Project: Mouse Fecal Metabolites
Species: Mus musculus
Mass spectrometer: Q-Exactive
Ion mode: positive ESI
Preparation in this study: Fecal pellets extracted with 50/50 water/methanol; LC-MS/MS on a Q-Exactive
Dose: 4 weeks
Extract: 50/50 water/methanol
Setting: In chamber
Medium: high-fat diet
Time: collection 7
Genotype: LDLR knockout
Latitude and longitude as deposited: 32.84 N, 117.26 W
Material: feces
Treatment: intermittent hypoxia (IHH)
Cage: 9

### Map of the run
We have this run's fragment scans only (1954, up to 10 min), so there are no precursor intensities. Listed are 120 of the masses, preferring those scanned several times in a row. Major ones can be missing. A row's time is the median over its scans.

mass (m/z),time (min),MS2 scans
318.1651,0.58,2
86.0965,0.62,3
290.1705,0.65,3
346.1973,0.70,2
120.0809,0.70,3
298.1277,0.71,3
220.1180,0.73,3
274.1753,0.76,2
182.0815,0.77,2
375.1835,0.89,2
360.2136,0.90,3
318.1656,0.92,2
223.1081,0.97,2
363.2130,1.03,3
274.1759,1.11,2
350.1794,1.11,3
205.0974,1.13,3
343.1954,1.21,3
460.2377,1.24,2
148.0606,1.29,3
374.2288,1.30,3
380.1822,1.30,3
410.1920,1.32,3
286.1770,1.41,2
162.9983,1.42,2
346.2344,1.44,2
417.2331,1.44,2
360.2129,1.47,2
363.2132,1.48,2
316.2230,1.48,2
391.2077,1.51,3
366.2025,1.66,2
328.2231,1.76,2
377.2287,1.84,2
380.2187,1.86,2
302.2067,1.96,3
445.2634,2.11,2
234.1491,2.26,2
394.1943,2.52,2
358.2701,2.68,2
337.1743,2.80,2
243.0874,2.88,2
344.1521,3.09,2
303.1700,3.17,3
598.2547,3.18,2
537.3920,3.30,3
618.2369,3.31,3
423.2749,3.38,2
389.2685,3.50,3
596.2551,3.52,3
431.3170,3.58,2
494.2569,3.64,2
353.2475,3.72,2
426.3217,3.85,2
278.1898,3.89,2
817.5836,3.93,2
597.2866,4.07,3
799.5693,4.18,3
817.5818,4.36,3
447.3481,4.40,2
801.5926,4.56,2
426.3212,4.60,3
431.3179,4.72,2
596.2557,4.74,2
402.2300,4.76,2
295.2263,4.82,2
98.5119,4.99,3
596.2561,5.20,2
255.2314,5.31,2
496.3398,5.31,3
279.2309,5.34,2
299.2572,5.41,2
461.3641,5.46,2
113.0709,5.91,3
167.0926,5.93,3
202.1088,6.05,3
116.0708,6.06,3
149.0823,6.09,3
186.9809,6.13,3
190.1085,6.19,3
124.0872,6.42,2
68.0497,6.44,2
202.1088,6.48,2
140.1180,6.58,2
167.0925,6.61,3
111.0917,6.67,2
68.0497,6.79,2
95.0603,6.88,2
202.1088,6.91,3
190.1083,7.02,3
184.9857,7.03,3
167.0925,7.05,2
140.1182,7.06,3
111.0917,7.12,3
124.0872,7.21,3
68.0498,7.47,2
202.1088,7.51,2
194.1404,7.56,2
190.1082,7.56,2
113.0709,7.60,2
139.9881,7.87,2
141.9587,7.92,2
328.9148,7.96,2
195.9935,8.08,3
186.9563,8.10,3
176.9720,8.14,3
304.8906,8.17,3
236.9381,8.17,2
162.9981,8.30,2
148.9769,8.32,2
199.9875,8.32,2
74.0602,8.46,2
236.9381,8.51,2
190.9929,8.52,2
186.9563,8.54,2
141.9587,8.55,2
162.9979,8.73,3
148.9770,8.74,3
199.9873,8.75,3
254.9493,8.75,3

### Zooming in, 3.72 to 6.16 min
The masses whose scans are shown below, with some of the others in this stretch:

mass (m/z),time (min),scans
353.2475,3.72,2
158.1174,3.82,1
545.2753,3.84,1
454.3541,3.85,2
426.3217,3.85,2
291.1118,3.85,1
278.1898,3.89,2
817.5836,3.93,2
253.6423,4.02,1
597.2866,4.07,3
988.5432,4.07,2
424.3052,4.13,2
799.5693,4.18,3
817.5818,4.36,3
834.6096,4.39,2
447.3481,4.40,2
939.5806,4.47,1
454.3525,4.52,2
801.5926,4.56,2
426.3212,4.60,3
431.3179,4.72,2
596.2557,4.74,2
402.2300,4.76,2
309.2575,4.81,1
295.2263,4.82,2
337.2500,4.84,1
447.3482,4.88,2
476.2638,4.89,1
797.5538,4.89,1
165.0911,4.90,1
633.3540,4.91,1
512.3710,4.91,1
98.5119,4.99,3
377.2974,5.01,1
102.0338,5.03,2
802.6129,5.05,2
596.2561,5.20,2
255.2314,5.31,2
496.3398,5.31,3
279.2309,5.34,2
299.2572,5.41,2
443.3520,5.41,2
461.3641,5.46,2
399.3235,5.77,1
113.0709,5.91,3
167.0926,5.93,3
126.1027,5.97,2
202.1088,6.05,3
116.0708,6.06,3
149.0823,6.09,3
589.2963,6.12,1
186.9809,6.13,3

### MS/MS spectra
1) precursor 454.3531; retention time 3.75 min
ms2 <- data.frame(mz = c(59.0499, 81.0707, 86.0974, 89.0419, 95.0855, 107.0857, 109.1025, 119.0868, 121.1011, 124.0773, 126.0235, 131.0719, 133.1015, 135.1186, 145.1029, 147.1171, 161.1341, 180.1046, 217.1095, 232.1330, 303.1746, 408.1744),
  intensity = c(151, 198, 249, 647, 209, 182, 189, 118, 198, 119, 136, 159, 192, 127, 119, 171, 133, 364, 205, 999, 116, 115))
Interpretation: Best ion formula, uncertain: C26H48NO5+. A better scan would help confirm this.
Peak assignments:
- m/z 59.0499 C3H7O+
- m/z 81.0707 C6H9+
- m/z 95.0855 C7H11+
- m/z 107.0857 C8H11+
- m/z 121.1011 C9H13+
- m/z 133.1015 C10H13+
- m/z 147.1171 C11H15+
- m/z 217.1095 C13H15NO2+•
- m/z 232.1330 C14H18NO2+

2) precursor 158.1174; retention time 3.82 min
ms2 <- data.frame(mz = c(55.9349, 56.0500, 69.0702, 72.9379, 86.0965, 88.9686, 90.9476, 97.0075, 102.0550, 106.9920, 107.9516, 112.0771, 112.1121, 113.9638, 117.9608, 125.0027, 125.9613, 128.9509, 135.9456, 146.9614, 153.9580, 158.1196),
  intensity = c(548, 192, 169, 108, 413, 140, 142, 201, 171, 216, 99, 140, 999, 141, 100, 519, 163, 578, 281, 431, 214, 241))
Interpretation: The ion is C8H16NO2+. A better scan would help confirm this. Some main peaks are unassigned, so the spectrum may be mixed.

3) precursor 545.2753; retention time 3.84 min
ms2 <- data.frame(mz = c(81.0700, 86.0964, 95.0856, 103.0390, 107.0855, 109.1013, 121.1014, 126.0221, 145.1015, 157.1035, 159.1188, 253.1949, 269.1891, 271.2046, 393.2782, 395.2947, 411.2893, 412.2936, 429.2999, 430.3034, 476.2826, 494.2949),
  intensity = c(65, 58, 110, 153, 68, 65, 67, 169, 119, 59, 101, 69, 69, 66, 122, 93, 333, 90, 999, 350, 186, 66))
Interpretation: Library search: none. No confident formula. Fragments with one fitting formula: 145.1015 C11H13+, 121.1014 C9H13+, 109.1013 C8H13+, 107.0855 C8H11+, 103.0390 C4H7O3+, 95.0856 C7H11+, 86.0964 C5H12N+, 81.0700 C6H9+.

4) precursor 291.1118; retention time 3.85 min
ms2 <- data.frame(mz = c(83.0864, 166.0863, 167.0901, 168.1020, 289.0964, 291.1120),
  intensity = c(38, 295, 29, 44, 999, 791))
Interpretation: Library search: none. Candidate ion formulas, none certain: C10H19N4O4S+, score 0.14.

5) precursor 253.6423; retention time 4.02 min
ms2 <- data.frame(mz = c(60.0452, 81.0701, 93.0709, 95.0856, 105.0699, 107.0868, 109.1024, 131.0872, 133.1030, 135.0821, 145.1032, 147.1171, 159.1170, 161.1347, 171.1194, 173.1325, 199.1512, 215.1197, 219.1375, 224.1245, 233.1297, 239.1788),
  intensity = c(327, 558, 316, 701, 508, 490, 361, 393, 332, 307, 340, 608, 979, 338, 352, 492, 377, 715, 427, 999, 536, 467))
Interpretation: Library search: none. No confident formula.

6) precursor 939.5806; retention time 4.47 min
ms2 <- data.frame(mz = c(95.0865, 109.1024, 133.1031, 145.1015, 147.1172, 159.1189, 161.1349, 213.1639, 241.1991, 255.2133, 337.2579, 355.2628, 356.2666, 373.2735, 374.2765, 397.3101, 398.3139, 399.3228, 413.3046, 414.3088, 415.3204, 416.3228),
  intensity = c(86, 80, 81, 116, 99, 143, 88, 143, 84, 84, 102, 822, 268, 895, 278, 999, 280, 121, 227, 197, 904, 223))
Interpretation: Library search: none. No confident formula. Fragments with one fitting formula: 147.1172 C11H15+, 145.1015 C11H13+, 95.0865 C7H11+.

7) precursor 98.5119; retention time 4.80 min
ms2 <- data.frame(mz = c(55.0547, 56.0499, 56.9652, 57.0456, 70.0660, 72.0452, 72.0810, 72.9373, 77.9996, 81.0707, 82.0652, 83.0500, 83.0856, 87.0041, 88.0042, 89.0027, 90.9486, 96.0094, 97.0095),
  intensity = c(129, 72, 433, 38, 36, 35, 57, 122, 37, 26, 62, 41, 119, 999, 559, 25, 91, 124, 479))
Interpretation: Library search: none. No confident formula.

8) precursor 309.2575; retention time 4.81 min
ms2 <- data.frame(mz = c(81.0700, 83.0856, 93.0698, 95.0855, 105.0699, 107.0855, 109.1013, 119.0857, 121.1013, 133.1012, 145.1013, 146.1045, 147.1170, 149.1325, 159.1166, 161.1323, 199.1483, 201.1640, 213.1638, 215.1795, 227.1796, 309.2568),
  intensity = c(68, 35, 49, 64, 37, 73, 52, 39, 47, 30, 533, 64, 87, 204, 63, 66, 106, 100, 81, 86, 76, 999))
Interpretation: Best ion formula, uncertain: C23H33+. Possibly formed in the source.
Peak assignments:
- m/z 81.0700 C6H9+
- m/z 83.0856 C6H11+
- m/z 93.0698 C7H9+
- m/z 95.0855 C7H11+
- m/z 105.0699 C8H9+
- m/z 107.0855 C8H11+
- m/z 109.1013 C8H13+
- m/z 119.0857 C9H11+
- m/z 121.1013 C9H13+
- m/z 133.1012 C10H13+
- m/z 145.1013 C11H13+
- m/z 147.1170 C11H15+
- m/z 149.1325 C11H17+
- m/z 159.1166 C12H15+
- m/z 161.1323 C12H17+
- m/z 199.1483 C15H19+
- m/z 201.1640 C15H21+
- m/z 213.1638 C16H21+
- m/z 215.1795 C16H23+
- m/z 227.1796 C17H23+
- m/z 309.2568 precursor

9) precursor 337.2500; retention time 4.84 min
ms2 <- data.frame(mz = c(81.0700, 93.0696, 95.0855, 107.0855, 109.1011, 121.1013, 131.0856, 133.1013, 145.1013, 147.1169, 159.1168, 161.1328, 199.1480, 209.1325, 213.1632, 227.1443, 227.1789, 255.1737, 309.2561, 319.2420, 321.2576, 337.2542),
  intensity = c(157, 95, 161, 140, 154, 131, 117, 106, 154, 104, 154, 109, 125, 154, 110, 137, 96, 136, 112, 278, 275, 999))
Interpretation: The ion is C24H33O+. A better scan would help confirm this.
Peak assignments:
- m/z 81.0700 C6H9+
- m/z 93.0696 C7H9+
- m/z 95.0855 C7H11+
- m/z 107.0855 C8H11+
- m/z 109.1011 C8H13+
- m/z 121.1013 C9H13+
- m/z 131.0856 C10H11+
- m/z 133.1013 C10H13+
- m/z 145.1013 C11H13+
- m/z 147.1169 C11H15+
- m/z 159.1168 C12H15+
- m/z 161.1328 C12H17+
- m/z 199.1480 C15H19+
- m/z 209.1325 C16H17+
- m/z 213.1632 C16H21+
- m/z 227.1443 C16H19O+
- m/z 227.1789 C17H23+
- m/z 255.1737 C18H23O+
- m/z 309.2561 C23H33+
- m/z 319.2420 C24H31+
- m/z 337.2542 precursor

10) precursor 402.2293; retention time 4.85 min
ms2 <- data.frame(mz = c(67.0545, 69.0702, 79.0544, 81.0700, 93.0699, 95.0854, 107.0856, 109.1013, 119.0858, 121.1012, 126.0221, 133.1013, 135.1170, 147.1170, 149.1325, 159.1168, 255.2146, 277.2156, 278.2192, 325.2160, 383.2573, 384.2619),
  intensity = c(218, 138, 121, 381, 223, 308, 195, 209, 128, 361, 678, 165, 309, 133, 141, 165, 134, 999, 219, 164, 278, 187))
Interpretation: A weak lead: FA 18:3;O amide of taurine, C20H35NO5S, [M+H]+.
Peak assignments:
- m/z 67.0545 C5H7+
- m/z 69.0702 C5H9+
- m/z 79.0544 C6H7+
- m/z 81.0700 C6H9+
- m/z 93.0699 C7H9+
- m/z 95.0854 C7H11+
- m/z 107.0856 C8H11+
- m/z 109.1013 C8H13+
- m/z 119.0858 C9H11+
- m/z 121.1012 C9H13+
- m/z 126.0221 C2H8NO3S+
- m/z 133.1013 C10H13+
- m/z 135.1170 C10H15+
- m/z 147.1170 C11H15+
- m/z 149.1325 C11H17+
- m/z 159.1168 C12H15+
- m/z 255.2146 C16H31S+
- m/z 277.2156 C18H29O2+

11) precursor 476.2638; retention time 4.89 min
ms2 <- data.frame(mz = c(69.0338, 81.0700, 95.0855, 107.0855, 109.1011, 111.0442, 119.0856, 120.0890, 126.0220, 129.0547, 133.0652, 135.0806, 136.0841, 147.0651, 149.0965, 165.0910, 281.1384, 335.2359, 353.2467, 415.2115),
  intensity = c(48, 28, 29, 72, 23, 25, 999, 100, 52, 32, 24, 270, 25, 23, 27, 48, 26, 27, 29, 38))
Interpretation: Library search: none. No confident formula. Fragments with one fitting formula: 119.0856 C9H11+, 107.0855 C8H11+.

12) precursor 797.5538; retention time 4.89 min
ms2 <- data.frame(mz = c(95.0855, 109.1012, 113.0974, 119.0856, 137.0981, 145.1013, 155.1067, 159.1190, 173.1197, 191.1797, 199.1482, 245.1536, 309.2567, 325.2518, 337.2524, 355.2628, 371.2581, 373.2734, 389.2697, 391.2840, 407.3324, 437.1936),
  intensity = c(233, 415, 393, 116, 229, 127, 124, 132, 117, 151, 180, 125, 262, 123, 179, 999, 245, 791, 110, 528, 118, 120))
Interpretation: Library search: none. No confident formula. Fragments with one fitting formula: 145.1013 C11H13+, 119.0856 C9H11+, 109.1012 C8H13+, 95.0855 C7H11+.

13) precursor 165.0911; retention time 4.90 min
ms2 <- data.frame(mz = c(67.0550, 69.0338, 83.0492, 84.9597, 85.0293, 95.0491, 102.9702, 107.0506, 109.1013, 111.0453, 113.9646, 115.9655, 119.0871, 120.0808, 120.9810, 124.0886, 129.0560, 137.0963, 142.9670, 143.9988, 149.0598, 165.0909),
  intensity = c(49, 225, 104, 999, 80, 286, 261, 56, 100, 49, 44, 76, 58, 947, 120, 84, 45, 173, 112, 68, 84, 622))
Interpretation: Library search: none. No confident formula. Mass differences fit CO to 137.0963. Fragments with one fitting formula: 120.0808 C8H10N+, 109.1013 C8H13+, 85.0293 C4H5O2+. Often a marker: 120.0808 (phenylalanine immonium); isomers are possible.

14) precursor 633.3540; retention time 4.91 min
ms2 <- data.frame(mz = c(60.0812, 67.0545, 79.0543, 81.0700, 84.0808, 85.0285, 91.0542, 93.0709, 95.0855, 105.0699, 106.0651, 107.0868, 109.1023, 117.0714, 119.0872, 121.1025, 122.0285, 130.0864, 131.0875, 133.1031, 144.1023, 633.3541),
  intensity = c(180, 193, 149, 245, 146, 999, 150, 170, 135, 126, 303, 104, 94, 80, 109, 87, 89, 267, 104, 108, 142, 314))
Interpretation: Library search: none. No confident formula. Fragments with one fitting formula: 144.1023 C7H14NO2+, 109.1023 C8H13+, 106.0651 C7H8N+, 105.0699 C8H9+, 95.0855 C7H11+, 93.0709 C7H9+, 91.0542 C7H7+, 85.0285 C4H5O2+, 84.0808 C5H10N+, 81.0700 C6H9+, 79.0543 C6H7+, 67.0545 C5H7+, 60.0812 C3H10N+. Often a marker: 91.0542 (benzyl or tropylium), 85.0285 (the acylcarnitine marker); isomers are possible.

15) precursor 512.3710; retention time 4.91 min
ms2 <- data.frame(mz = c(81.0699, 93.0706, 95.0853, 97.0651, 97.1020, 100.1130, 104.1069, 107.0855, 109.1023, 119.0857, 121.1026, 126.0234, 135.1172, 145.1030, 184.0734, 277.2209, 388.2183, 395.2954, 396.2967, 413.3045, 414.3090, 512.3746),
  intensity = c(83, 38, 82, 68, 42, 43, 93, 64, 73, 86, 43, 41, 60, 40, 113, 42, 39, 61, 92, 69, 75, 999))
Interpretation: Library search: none. No confident formula. Fragments with one fitting formula: 135.1172 C10H15+, 119.0857 C9H11+, 109.1023 C8H13+, 107.0855 C8H11+, 104.1069 C5H14NO+, 100.1130 C6H14N+, 97.1020 C7H13+, 95.0853 C7H11+, 93.0706 C7H9+, 81.0699 C6H9+. Often a marker: 104.1069 (choline); isomers are possible.

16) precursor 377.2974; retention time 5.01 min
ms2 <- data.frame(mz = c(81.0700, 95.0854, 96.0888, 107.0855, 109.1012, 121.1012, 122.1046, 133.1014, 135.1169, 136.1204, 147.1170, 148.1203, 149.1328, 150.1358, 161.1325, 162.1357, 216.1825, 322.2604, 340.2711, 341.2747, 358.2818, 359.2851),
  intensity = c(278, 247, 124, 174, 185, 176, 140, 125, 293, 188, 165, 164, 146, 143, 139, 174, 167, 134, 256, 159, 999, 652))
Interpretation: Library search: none. No confident formula. Mass differences fit 2 H2O to 341.2747. Fragments with one fitting formula: 161.1325 C12H17+, 149.1328 C11H17+, 147.1170 C11H15+, 135.1169 C10H15+, 133.1014 C10H13+, 121.1012 C9H13+, 109.1012 C8H13+, 107.0855 C8H11+, 95.0854 C7H11+, 81.0700 C6H9+.

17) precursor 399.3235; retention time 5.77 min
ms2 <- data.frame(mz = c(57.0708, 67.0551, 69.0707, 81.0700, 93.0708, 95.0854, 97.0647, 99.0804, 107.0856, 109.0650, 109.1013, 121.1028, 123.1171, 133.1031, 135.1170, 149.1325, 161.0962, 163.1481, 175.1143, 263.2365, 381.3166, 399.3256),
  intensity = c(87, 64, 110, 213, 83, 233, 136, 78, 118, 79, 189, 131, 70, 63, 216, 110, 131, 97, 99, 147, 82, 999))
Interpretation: Likely formula C27H42O2 ([M+H]+, ion C27H43O2+).
Peak assignments:
- m/z 57.0708 C4H9+
- m/z 67.0551 C5H7+
- m/z 69.0707 C5H9+
- m/z 81.0700 C6H9+
- m/z 93.0708 C7H9+
- m/z 95.0854 C7H11+
- m/z 97.0647 C6H9O+
- m/z 99.0804 C6H11O+
- m/z 107.0856 C8H11+
- m/z 109.0650 C7H9O+
- m/z 109.1013 C8H13+
- m/z 123.1171 C9H15+
- m/z 135.1170 C10H15+
- m/z 149.1325 C11H17+
- m/z 161.0962 C11H13O+
- m/z 163.1481 C12H19+
- m/z 263.2365 C18H31O+
- m/z 381.3166 C27H41O+
- m/z 399.3256 precursor
Chance of each structure for C27H42O2 [M+H]+:
- CC(C)CCCC(C)C1CCC2C3CC=C4CC(=O)CCC4(C)C3C(=O)CC12C (10%)
- 7-Oxo-cholestenone, CC(C)CCCC(C)C1CCC2C3C(=O)C=C4CC(=O)CCC4(C)C3CCC12C (7%)
- CC(CO)CCCC(C)C1CCC2C3=CCC4=CC(=O)CCC4(C)C3CCC21C (3%)
- other (80%)

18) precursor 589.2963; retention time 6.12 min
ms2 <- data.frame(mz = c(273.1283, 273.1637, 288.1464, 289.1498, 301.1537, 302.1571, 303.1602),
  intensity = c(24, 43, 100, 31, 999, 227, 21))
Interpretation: Likely formula C33H40N4O6 ([M+H]+, ion C33H41N4O6+). Class: Tetrapyrroles and derivatives.
Peak assignments:
- m/z 273.1637 C21H21+
- m/z 288.1464 C16H20N2O3+•
- m/z 301.1537 C17H21N2O3+
Chance of each structure for C33H40N4O6 [M+H]+:
- CCC1=C(C)C(=Cc2[nH]c(Cc3[nH]c(C=C4NC(=O)C(CC)=C4C)c(C)c3CCC(=O)O)c(CCC(=O)O)c2C)NC1=O (25%)
- CCC1=C(C)C(=Cc2[nH]c(Cc3[nH]c(C=C4NC(=O)C(C)=C4CC)c(C)c3CCC(=O)O)c(CCC(=O)O)c2C)NC1=O (20%)
- CCC1=C(C)C(=O)N=C1Cc1[nH]c(Cc2[nH]c(CC3=NC(=O)C(C)=C3CC)c(C)c2CCC(=O)O)c(CCC(=O)O)c1C (6%)
- CCC1=C(C)C(=O)NC1=Cc1[nH]c(Cc2[nH]c(CC3=NC(=O)C(C)=C3CC)c(CCC(=O)O)c2C)c(C)c1CCC(=O)O (4%)
- other (45%)

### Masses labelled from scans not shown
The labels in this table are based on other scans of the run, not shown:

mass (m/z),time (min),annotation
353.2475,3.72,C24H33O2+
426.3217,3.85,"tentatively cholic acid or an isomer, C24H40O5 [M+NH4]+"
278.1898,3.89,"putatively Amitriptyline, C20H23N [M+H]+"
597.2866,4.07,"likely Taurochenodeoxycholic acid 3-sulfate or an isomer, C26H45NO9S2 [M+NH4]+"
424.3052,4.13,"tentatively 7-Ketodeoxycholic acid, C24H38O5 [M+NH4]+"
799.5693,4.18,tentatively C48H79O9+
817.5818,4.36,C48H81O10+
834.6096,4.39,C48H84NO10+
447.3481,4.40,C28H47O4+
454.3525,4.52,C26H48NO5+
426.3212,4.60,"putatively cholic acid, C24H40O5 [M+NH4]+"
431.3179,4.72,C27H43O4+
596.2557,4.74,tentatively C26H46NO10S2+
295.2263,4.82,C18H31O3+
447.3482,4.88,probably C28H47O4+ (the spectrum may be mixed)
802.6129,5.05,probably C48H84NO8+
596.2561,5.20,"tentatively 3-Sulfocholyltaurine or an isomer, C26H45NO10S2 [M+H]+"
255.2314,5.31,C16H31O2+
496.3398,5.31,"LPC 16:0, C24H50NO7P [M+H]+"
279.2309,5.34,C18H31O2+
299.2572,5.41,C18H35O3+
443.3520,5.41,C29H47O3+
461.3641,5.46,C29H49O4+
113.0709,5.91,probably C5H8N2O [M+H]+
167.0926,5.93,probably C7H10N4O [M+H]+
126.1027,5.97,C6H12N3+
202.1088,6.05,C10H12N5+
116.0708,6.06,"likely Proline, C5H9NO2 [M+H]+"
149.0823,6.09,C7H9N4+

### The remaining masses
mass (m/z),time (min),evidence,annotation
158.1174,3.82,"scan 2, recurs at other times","probably C8H16NO2+ (the spectrum may be mixed) (perhaps background, or a peak's tail)"
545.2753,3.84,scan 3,unknown
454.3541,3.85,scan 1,tentatively C26H48NO5+
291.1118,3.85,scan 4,unknown
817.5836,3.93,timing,probably [2M+H]+ of the molecule that gives 426.3217 (tentatively cholic acid or an isomer)
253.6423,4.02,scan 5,unknown
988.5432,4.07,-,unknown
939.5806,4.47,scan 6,unknown
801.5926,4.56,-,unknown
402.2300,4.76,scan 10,"tentatively FA 18:3;O amide of taurine, C20H35NO5S [M+H]+"
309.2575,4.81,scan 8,tentatively C23H33+
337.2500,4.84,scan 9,probably C24H33O+
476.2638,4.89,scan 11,unknown
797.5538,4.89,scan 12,unknown
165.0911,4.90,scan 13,unknown
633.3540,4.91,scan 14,unknown
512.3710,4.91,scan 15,unknown
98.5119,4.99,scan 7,unknown
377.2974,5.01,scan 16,unknown
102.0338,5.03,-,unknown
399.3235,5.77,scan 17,probably C27H42O2 [M+H]+
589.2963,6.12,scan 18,probably C33H40N4O6 [M+H]+
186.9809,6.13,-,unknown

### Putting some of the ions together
- At 3.85 min, 2 masses probably come from one molecule, tentatively cholic acid or an isomer (C24H40O5): 426.3217 [M+NH4]+ and 817.5836 [2M+H]+.